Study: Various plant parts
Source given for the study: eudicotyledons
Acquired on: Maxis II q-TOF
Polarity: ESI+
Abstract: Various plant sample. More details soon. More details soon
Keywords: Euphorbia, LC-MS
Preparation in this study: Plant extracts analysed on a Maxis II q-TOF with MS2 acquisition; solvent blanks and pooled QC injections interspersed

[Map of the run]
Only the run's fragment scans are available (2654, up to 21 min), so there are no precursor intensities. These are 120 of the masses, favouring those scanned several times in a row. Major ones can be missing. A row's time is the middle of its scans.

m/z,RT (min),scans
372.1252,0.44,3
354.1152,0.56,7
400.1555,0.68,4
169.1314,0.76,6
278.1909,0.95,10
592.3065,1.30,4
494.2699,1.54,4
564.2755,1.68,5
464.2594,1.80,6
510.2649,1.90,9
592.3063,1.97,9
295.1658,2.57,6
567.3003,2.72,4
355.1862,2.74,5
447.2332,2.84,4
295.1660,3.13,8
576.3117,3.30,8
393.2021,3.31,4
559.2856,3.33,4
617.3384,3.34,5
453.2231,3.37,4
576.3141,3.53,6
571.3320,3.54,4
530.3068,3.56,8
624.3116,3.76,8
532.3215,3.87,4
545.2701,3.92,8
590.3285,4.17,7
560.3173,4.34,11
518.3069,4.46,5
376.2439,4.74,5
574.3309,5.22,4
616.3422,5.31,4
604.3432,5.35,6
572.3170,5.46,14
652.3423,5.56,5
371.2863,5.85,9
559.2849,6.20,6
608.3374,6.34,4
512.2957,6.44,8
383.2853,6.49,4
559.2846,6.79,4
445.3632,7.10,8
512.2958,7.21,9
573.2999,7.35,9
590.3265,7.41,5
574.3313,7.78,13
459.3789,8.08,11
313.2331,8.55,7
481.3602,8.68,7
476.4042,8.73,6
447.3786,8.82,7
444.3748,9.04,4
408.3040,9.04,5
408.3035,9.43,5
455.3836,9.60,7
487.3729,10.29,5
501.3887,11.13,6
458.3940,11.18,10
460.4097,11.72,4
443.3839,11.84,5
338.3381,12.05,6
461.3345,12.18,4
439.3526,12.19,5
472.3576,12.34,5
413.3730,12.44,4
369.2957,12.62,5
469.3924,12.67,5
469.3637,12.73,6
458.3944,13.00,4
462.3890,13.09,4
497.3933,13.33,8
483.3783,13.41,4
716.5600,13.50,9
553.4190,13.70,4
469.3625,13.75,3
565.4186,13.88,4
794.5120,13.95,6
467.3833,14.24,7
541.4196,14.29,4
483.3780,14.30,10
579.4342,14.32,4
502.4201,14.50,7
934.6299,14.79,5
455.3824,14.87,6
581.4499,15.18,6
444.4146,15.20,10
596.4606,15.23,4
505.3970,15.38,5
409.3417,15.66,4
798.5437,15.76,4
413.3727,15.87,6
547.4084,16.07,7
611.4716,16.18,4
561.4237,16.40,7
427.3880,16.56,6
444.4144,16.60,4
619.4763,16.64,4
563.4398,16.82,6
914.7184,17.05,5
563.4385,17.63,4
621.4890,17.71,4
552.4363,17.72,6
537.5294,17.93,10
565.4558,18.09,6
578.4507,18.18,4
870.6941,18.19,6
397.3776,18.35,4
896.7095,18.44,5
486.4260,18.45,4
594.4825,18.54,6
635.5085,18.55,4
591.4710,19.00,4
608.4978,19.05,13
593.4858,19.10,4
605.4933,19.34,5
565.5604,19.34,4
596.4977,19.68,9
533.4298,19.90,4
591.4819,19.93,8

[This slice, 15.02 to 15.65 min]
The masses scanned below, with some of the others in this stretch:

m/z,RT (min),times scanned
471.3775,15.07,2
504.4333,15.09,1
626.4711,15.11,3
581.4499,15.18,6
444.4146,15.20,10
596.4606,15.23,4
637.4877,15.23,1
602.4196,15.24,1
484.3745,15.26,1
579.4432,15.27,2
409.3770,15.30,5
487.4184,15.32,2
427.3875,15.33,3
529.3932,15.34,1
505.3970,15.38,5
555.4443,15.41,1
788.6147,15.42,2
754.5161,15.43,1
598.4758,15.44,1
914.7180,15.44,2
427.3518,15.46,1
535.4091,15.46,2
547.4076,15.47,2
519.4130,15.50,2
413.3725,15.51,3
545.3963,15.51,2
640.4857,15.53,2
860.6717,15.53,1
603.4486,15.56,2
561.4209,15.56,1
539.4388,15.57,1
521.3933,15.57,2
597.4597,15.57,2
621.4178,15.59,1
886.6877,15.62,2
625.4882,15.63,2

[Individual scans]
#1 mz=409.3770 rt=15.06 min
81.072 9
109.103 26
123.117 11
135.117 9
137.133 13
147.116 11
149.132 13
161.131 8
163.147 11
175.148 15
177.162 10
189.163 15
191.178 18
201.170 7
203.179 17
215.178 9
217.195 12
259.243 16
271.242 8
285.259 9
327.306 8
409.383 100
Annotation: Composition C30H49+; not identified further. (p = 1.00).
Structure candidates, most likely first:
- beta-amyrin, CC1(C)CCC2(C)CCC3(C)C(=CCC4C5(C)CCC(O)C(C)(C)C5CCC43C)C2C1 as [M+H-H2O]+: 7%
- Dammarenediol II, CC(C)=CCCC(C)(O)C1CCC2(C)C1CCC1C3(C)CCC(O)C(C)(C)C3CCC12C as [M+H-2H2O]+: 6%
- not listed: 87%
Assigned peaks:
- 109.103 C8H13+
- 137.133 C10H17+
- 147.116 C11H15+
- 177.162 C13H21+
- 189.163 C14H21+
- 203.179 C15H23+
- 215.178 C16H23+ (loss of C14H26)
- 217.195 C16H25+ (loss of C14H24)
- 259.243 C19H31+ (loss of C11H18)
- 271.242 C20H31+ (loss of C10H18)
- 285.259 C21H33+ (loss of C9H16)
- 327.306 C24H39+ (loss of C6H10)
- 409.383 C30H49+ (precursor)

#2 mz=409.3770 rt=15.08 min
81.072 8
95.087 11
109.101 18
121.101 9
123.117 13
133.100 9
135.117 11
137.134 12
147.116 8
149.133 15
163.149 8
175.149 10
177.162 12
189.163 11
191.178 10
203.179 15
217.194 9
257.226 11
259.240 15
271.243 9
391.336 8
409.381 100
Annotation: Composition C30H49+; not identified further. (p = 1.00).
Assigned peaks:
- 81.072 C6H9+
- 95.087 C7H11+
- 109.101 C8H13+
- 133.100 C10H13+
- 137.134 C10H17+
- 147.116 C11H15+
- 177.162 C13H21+
- 189.163 C14H21+
- 203.179 C15H23+
- 217.194 C16H25+ (loss of C14H24)
- 257.226 C19H29+ (loss of C11H20)
- 259.240 C19H31+ (loss of C11H18)
- 271.243 C20H31+ (loss of C10H18)
- 409.381 C30H49+ (precursor)

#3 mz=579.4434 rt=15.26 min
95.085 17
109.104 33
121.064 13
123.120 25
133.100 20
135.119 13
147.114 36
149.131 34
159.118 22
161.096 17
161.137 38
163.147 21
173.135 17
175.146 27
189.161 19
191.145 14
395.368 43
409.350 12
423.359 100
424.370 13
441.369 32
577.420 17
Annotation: Ion formula probably C38H59O4+. This scan alone may not settle the call. (p = 0.67).
Assigned peaks:
- 95.085 C7H11+
- 121.064 C8H9O+
- 133.100 C10H13+
- 161.096 C11H13O+
- 395.368 C29H47+ (loss of C9H12O4)
- 409.350 C29H45O+ (loss of C9H14O3)
- 423.359 C30H47O+ (loss of C8H12O3)
- 441.369 C30H49O2+ (loss of C8H10O2)

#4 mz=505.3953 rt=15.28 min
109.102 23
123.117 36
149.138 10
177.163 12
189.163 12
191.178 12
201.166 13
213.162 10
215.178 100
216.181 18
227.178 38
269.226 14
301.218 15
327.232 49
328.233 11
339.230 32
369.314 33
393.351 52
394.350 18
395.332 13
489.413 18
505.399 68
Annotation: Fragments with one fitting formula: 109.102 C8H13+. No confident formula. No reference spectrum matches.

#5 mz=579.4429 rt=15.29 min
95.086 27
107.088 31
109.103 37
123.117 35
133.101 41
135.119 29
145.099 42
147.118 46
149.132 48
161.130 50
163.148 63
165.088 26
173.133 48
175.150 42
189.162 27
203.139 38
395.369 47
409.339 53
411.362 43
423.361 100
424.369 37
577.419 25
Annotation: Ion formula probably C38H59O4+. This scan alone may not settle the call. (p = 0.68).
Assigned peaks:
- 95.086 C7H11+
- 109.103 C8H13+
- 133.101 C10H13+
- 147.118 C11H15+
- 173.133 C13H17+
- 189.162 C14H21+
- 395.369 C29H47+ (loss of C9H12O4)
- 411.362 C29H47O+ (loss of C9H12O3)
- 423.361 C30H47O+ (loss of C8H12O3)

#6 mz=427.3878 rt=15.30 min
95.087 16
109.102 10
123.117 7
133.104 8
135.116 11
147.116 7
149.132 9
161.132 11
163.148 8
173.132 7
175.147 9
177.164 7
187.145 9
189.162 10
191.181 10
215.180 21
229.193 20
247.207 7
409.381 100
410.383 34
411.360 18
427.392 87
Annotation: Composition C30H51O+; not identified further. (p = 1.00).
Structure candidates for C30H50O [M+H]+, most likely first:
- obtusifoliol, C=C(CCC(C)C1CCC2(C)C3=C(CCC12C)C1(C)CCC(O)C(C)C1CC3)C(C)C: 12%
- cycloartenol, CC(C)=CCCC(C)C1CCC2(C)C3CCC4C(C)(C)C(O)CCC45CC35CCC12C: 7%
- lanosterol, CC(C)=CCCC(C)C1CCC2(C)C3=C(CCC12C)C1(C)CCC(O)C(C)(C)C1CC3: 6%
- Citrostadienol, CC=C(CCC(C)C1CCC2C3=CCC4C(C)C(O)CCC4(C)C3CCC21C)C(C)C: 6%
- C=C(CCC=C(C)CCC=C(C)C)C1CCC2C1(C)CCC1C(C)(C)C(O)CCC12C: 4%
- not listed: 65%
Assigned peaks:
- 95.087 C7H11+
- 109.102 C8H13+
- 147.116 C11H15+
- 173.132 C13H17+
- 177.164 C13H21+
- 189.162 C14H21+
- 215.180 C16H23+
- 229.193 C17H25+ (loss of C13H26O)
- 247.207 C17H27O+ (loss of C13H24)
- 409.381 C30H49+ (loss of H2O)
- 411.360 C29H47O+ (loss of CH4)
- 427.392 C30H51O+ (precursor)

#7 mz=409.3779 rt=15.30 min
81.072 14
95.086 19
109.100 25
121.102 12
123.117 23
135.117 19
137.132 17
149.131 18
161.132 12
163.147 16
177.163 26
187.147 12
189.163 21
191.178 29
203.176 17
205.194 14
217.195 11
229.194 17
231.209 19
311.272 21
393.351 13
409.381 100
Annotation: Ion formula probably C30H49+. This scan alone may not settle the call. (p = 0.87).
Assigned peaks:
- 95.086 C7H11+
- 109.100 C8H13+
- 137.132 C10H17+
- 177.163 C13H21+
- 187.147 C14H19+
- 189.163 C14H21+
- 205.194 C15H25+
- 217.195 C16H25+ (loss of C14H24)
- 229.194 C17H25+ (loss of C13H24)
- 231.209 C17H27+ (loss of C13H22)
- 311.272 C23H35+ (loss of C7H14)
- 393.351 C29H45+ (loss of CH4)
- 409.381 C30H49+ (precursor)

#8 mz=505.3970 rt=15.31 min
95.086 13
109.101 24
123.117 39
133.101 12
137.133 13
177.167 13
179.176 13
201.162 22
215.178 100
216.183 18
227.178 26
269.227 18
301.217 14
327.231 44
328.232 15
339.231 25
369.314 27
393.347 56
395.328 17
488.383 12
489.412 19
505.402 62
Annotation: Fragments with one fitting formula: 137.133 C10H17+, 95.086 C7H11+. Tentative formulas, best first: C30H53N2O4+ 0.14. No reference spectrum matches.

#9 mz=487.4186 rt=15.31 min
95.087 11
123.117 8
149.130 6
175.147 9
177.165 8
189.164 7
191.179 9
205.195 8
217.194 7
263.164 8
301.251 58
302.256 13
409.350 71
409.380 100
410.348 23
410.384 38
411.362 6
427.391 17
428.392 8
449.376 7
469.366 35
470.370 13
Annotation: Fragments with one fitting formula: 95.087 C7H11+. No confident formula. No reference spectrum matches.

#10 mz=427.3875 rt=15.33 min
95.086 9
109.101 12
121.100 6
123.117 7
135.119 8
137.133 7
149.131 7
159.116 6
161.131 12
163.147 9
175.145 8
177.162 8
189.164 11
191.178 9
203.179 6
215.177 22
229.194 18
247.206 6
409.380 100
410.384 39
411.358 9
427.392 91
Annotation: Composition C30H51O+; not identified further. (p = 1.00).
Structure candidates for C30H50O [M+H]+, most likely first:
- obtusifoliol, C=C(CCC(C)C1CCC2(C)C3=C(CCC12C)C1(C)CCC(O)C(C)C1CC3)C(C)C: 12%
- cycloartenol, CC(C)=CCCC(C)C1CCC2(C)C3CCC4C(C)(C)C(O)CCC45CC35CCC12C: 7%
- lanosterol, CC(C)=CCCC(C)C1CCC2(C)C3=C(CCC12C)C1(C)CCC(O)C(C)(C)C1CC3: 6%
- Citrostadienol, CC=C(CCC(C)C1CCC2C3=CCC4C(C)C(O)CCC4(C)C3CCC21C)C(C)C: 6%
- C=C(CCC=C(C)CCC=C(C)C)C1CCC2C1(C)CCC1C(C)(C)C(O)CCC12C: 4%
- not listed: 65%
Assigned peaks:
- 95.086 C7H11+
- 109.101 C8H13+
- 137.133 C10H17+
- 159.116 C12H15+
- 177.162 C13H21+
- 189.164 C14H21+
- 203.179 C15H23+
- 215.177 C16H23+
- 229.194 C17H25+ (loss of C13H26O)
- 247.206 C17H27O+ (loss of C13H24)
- 409.380 C30H49+ (loss of H2O)
- 411.358 C29H47O+ (loss of CH4)
- 427.392 C30H51O+ (precursor)

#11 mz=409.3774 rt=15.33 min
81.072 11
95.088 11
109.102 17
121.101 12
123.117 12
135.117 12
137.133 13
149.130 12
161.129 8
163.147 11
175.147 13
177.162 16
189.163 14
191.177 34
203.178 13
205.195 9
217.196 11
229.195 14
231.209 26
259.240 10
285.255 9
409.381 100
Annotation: Ion formula probably C30H49+. This scan alone may not settle the call. (p = 0.80).
Assigned peaks:
- 109.102 C8H13+
- 137.133 C10H17+
- 177.162 C13H21+
- 189.163 C14H21+
- 203.178 C15H23+
- 205.195 C15H25+
- 217.196 C16H25+ (loss of C14H24)
- 229.195 C17H25+ (loss of C13H24)
- 231.209 C17H27+ (loss of C13H22)
- 259.240 C19H31+ (loss of C11H18)
- 285.255 C21H33+ (loss of C9H16)
- 409.381 C30H49+ (precursor)

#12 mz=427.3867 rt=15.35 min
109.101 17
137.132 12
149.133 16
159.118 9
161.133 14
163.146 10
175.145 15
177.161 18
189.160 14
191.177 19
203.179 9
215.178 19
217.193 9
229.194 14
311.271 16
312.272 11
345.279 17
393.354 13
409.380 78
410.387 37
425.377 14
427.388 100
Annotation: Tentative formulas, best first: C25H51N2O3+ 0.69. The first would be C25H50N2O3 as [M+H]+. Under C25H51N2O3+: peaks explained: 409.380 C25H49N2O2+, 311.271 C18H35N2O2+, 229.194 C17H25+, 215.178 C16H23+, 203.179 C15H23+, 189.160 C9H21N2O2+, 177.161 C8H21N2O2+, 159.118 C12H15+, 137.132 C10H17+, 109.101 C8H13+. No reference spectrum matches.

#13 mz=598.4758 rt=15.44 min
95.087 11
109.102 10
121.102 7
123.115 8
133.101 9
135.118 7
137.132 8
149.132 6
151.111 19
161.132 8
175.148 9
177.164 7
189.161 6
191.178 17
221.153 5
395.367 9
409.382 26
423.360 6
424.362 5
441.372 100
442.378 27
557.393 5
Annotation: Fragments with one fitting formula: 109.102 C8H13+, 95.087 C7H11+. Tentative formulas, best first: C38H64NO4+ 0.12. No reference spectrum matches.

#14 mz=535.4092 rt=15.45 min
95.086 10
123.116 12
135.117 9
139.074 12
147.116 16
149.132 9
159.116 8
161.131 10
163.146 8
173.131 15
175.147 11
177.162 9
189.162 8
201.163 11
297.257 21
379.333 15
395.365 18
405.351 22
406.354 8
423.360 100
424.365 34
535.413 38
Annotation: Tentative formulas, best first: C31H55N2O5+ 0.58; C36H55O3+ 0.39. The first would be C31H54N2O5 as [M+H]+. Under C31H55N2O5+: peaks explained: 297.257 C22H33+, 201.163 C15H21+, 189.162 C14H21+, 177.162 C13H21+, 173.131 C13H17+, 159.116 C12H15+, 147.116 C11H15+, 139.074 C8H11O2+, 95.086 C7H11+. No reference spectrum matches.

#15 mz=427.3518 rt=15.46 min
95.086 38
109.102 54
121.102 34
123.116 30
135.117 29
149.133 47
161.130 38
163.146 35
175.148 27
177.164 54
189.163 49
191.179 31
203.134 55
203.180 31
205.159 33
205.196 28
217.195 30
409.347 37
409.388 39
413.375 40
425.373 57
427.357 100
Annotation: Ion formula probably C29H47O2+. This scan alone may not settle the call. (p = 0.87).
Assigned peaks:
- 95.086 C7H11+
- 109.102 C8H13+
- 177.164 C13H21+
- 189.163 C14H21+
- 203.180 C15H23+
- 205.159 C14H21O+
- 205.196 C15H25+
- 217.195 C16H25+
- 409.347 C29H45O+ (loss of H2O)
- 427.357 C29H47O2+ (precursor)

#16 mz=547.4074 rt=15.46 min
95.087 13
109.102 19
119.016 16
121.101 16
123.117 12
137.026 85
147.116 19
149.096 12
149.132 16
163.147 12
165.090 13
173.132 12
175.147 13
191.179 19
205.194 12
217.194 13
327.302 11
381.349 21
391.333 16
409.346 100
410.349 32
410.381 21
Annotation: Fragments with one fitting formula: 109.102 C8H13+, 95.087 C7H11+. No confident formula. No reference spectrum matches.

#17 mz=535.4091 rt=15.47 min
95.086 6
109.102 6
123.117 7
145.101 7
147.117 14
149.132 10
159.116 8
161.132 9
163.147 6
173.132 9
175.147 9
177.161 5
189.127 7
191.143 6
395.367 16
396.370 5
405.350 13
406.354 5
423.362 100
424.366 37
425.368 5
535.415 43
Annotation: Fragments with one fitting formula: 109.102 C8H13+, 95.086 C7H11+. Tentative formulas, best first: C31H55N2O5+ 0.18. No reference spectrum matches.

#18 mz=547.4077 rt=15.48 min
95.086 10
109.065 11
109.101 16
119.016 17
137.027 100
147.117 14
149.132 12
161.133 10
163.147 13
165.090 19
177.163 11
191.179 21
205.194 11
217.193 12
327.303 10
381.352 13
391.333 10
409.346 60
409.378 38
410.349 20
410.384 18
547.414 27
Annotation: Fragments with one fitting formula: 95.086 C7H11+. No confident formula. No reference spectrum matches.

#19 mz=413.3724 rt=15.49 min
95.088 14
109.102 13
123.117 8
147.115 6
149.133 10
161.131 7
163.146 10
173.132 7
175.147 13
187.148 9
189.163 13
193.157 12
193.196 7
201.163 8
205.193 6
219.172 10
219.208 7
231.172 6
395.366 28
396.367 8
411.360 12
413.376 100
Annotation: Composition C29H49O+; not identified further. This scan alone may not settle the call. (p = 0.93).
Assigned peaks:
- 109.102 C8H13+
- 147.115 C11H15+
- 173.132 C13H17+
- 187.148 C14H19+
- 189.163 C14H21+
- 193.157 C13H21O+
- 193.196 C14H25+
- 201.163 C15H21+
- 205.193 C15H25+
- 219.172 C15H23O+ (loss of C14H26)
- 219.208 C16H27+ (loss of C13H22O)
- 231.172 C16H23O+ (loss of C13H26)
- 395.366 C29H47+ (loss of H2O)
- 413.376 C29H49O+ (precursor)

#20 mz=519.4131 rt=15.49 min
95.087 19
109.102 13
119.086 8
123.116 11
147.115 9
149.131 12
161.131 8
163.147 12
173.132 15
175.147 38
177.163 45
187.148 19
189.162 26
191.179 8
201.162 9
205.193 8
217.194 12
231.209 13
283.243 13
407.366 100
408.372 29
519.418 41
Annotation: Ion formula probably C31H55N2O4+. This ion alone may not settle the call. (p = 0.86).
Assigned peaks:
- 95.087 C7H11+
- 109.102 C8H13+
- 119.086 C9H11+
- 147.115 C11H15+
- 173.132 C13H17+
- 177.163 C13H21+
- 187.148 C14H19+
- 189.162 C14H21+
- 201.162 C15H21+
- 205.193 C15H25+
- 217.194 C16H25+
- 283.243 C21H31+
- 519.418 C31H55N2O4+ (precursor)

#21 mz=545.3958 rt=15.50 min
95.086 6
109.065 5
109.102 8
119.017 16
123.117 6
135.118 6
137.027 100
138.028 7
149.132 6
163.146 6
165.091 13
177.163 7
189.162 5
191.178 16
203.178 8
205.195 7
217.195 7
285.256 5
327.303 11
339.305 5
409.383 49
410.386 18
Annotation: Fragments with one fitting formula: 109.102 C8H13+, 95.086 C7H11+. Tentative formulas, best first: C32H53N2O5+ 0.20; C29H57N2O5S+ 0.10. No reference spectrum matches.

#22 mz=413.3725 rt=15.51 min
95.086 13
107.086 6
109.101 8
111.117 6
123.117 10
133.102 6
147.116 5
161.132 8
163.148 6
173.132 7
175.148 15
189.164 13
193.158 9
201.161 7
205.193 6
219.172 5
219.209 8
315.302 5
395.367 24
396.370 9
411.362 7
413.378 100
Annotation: Ion formula probably C29H49O+. This scan alone may not settle the call. (p = 0.80).
Assigned peaks:
- 95.086 C7H11+
- 107.086 C8H11+
- 109.101 C8H13+
- 111.117 C8H15+
- 133.102 C10H13+
- 147.116 C11H15+
- 173.132 C13H17+
- 189.164 C14H21+
- 193.158 C13H21O+
- 205.193 C15H25+
- 219.172 C15H23O+ (loss of C14H26)
- 219.209 C16H27+ (loss of C13H22O)
- 315.302 C23H39+ (loss of C6H10O)
- 395.367 C29H47+ (loss of H2O)
- 413.378 C29H49O+ (precursor)

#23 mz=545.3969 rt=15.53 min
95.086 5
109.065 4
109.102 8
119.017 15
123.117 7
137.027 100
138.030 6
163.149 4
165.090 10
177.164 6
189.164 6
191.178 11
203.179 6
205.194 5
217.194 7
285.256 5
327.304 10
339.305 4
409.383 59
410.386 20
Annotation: Fragments with one fitting formula: 109.102 C8H13+. Tentative formulas, best first: C29H57N2O5S+ 0.22; C32H53N2O5+ 0.09. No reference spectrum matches.

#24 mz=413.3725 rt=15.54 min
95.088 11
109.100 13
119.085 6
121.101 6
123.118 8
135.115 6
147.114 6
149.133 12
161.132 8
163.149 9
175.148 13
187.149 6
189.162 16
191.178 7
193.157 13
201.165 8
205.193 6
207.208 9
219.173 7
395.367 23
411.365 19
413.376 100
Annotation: Ion formula probably C29H49O+. This scan alone may not settle the call. (p = 0.68).
Assigned peaks:
- 109.100 C8H13+
- 119.085 C9H11+
- 187.149 C14H19+
- 189.162 C14H21+
- 193.157 C13H21O+
- 201.165 C15H21+
- 205.193 C15H25+
- 207.208 C15H27+
- 219.173 C15H23O+ (loss of C14H26)
- 395.367 C29H47+ (loss of H2O)
- 413.376 C29H49O+ (precursor)

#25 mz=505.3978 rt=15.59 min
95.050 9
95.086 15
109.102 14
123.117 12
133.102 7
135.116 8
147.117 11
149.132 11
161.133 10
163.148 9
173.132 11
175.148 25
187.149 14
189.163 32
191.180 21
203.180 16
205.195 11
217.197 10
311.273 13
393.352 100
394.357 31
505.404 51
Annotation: Fragments with one fitting formula: 109.102 C8H13+, 95.086 C7H11+. Tentative formulas, best first: C30H53N2O4+ 0.22. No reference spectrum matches.

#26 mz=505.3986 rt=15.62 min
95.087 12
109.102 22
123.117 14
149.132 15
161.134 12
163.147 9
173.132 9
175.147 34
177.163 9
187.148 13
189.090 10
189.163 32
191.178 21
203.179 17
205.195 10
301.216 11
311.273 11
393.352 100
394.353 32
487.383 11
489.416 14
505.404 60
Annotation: Fragments with one fitting formula: 109.102 C8H13+, 95.087 C7H11+. Tentative formulas, best first: C30H53N2O4+ 0.23. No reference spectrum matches.

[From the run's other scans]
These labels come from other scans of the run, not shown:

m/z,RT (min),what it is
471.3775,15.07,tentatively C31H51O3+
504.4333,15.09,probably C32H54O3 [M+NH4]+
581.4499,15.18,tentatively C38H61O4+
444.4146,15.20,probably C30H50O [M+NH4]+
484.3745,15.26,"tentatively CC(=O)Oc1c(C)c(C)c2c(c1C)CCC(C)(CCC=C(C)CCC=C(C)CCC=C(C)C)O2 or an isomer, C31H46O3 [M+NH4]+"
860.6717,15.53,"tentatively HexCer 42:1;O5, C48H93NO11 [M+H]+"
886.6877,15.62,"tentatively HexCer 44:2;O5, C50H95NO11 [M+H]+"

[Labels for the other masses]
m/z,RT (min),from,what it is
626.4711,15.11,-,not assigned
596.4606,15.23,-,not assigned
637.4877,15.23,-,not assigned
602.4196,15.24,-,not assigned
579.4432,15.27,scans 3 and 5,tentatively C38H59O4+
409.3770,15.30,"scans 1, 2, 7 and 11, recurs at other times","C30H49+ (perhaps background, or a peak's tail)"
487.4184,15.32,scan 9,not assigned
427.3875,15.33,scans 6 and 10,C30H51O+
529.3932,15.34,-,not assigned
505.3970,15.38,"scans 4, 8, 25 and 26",not assigned
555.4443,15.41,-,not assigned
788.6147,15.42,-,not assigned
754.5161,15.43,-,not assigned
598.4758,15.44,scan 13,not assigned
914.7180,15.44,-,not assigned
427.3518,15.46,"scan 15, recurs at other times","tentatively C29H47O2+ (perhaps background, or a peak's tail)"
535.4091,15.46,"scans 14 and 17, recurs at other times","not assigned (perhaps background, or a peak's tail)"
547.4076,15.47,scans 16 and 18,not assigned
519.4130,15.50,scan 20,tentatively C31H55N2O4+
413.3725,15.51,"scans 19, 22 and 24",probably C29H49O+
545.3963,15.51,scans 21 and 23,not assigned
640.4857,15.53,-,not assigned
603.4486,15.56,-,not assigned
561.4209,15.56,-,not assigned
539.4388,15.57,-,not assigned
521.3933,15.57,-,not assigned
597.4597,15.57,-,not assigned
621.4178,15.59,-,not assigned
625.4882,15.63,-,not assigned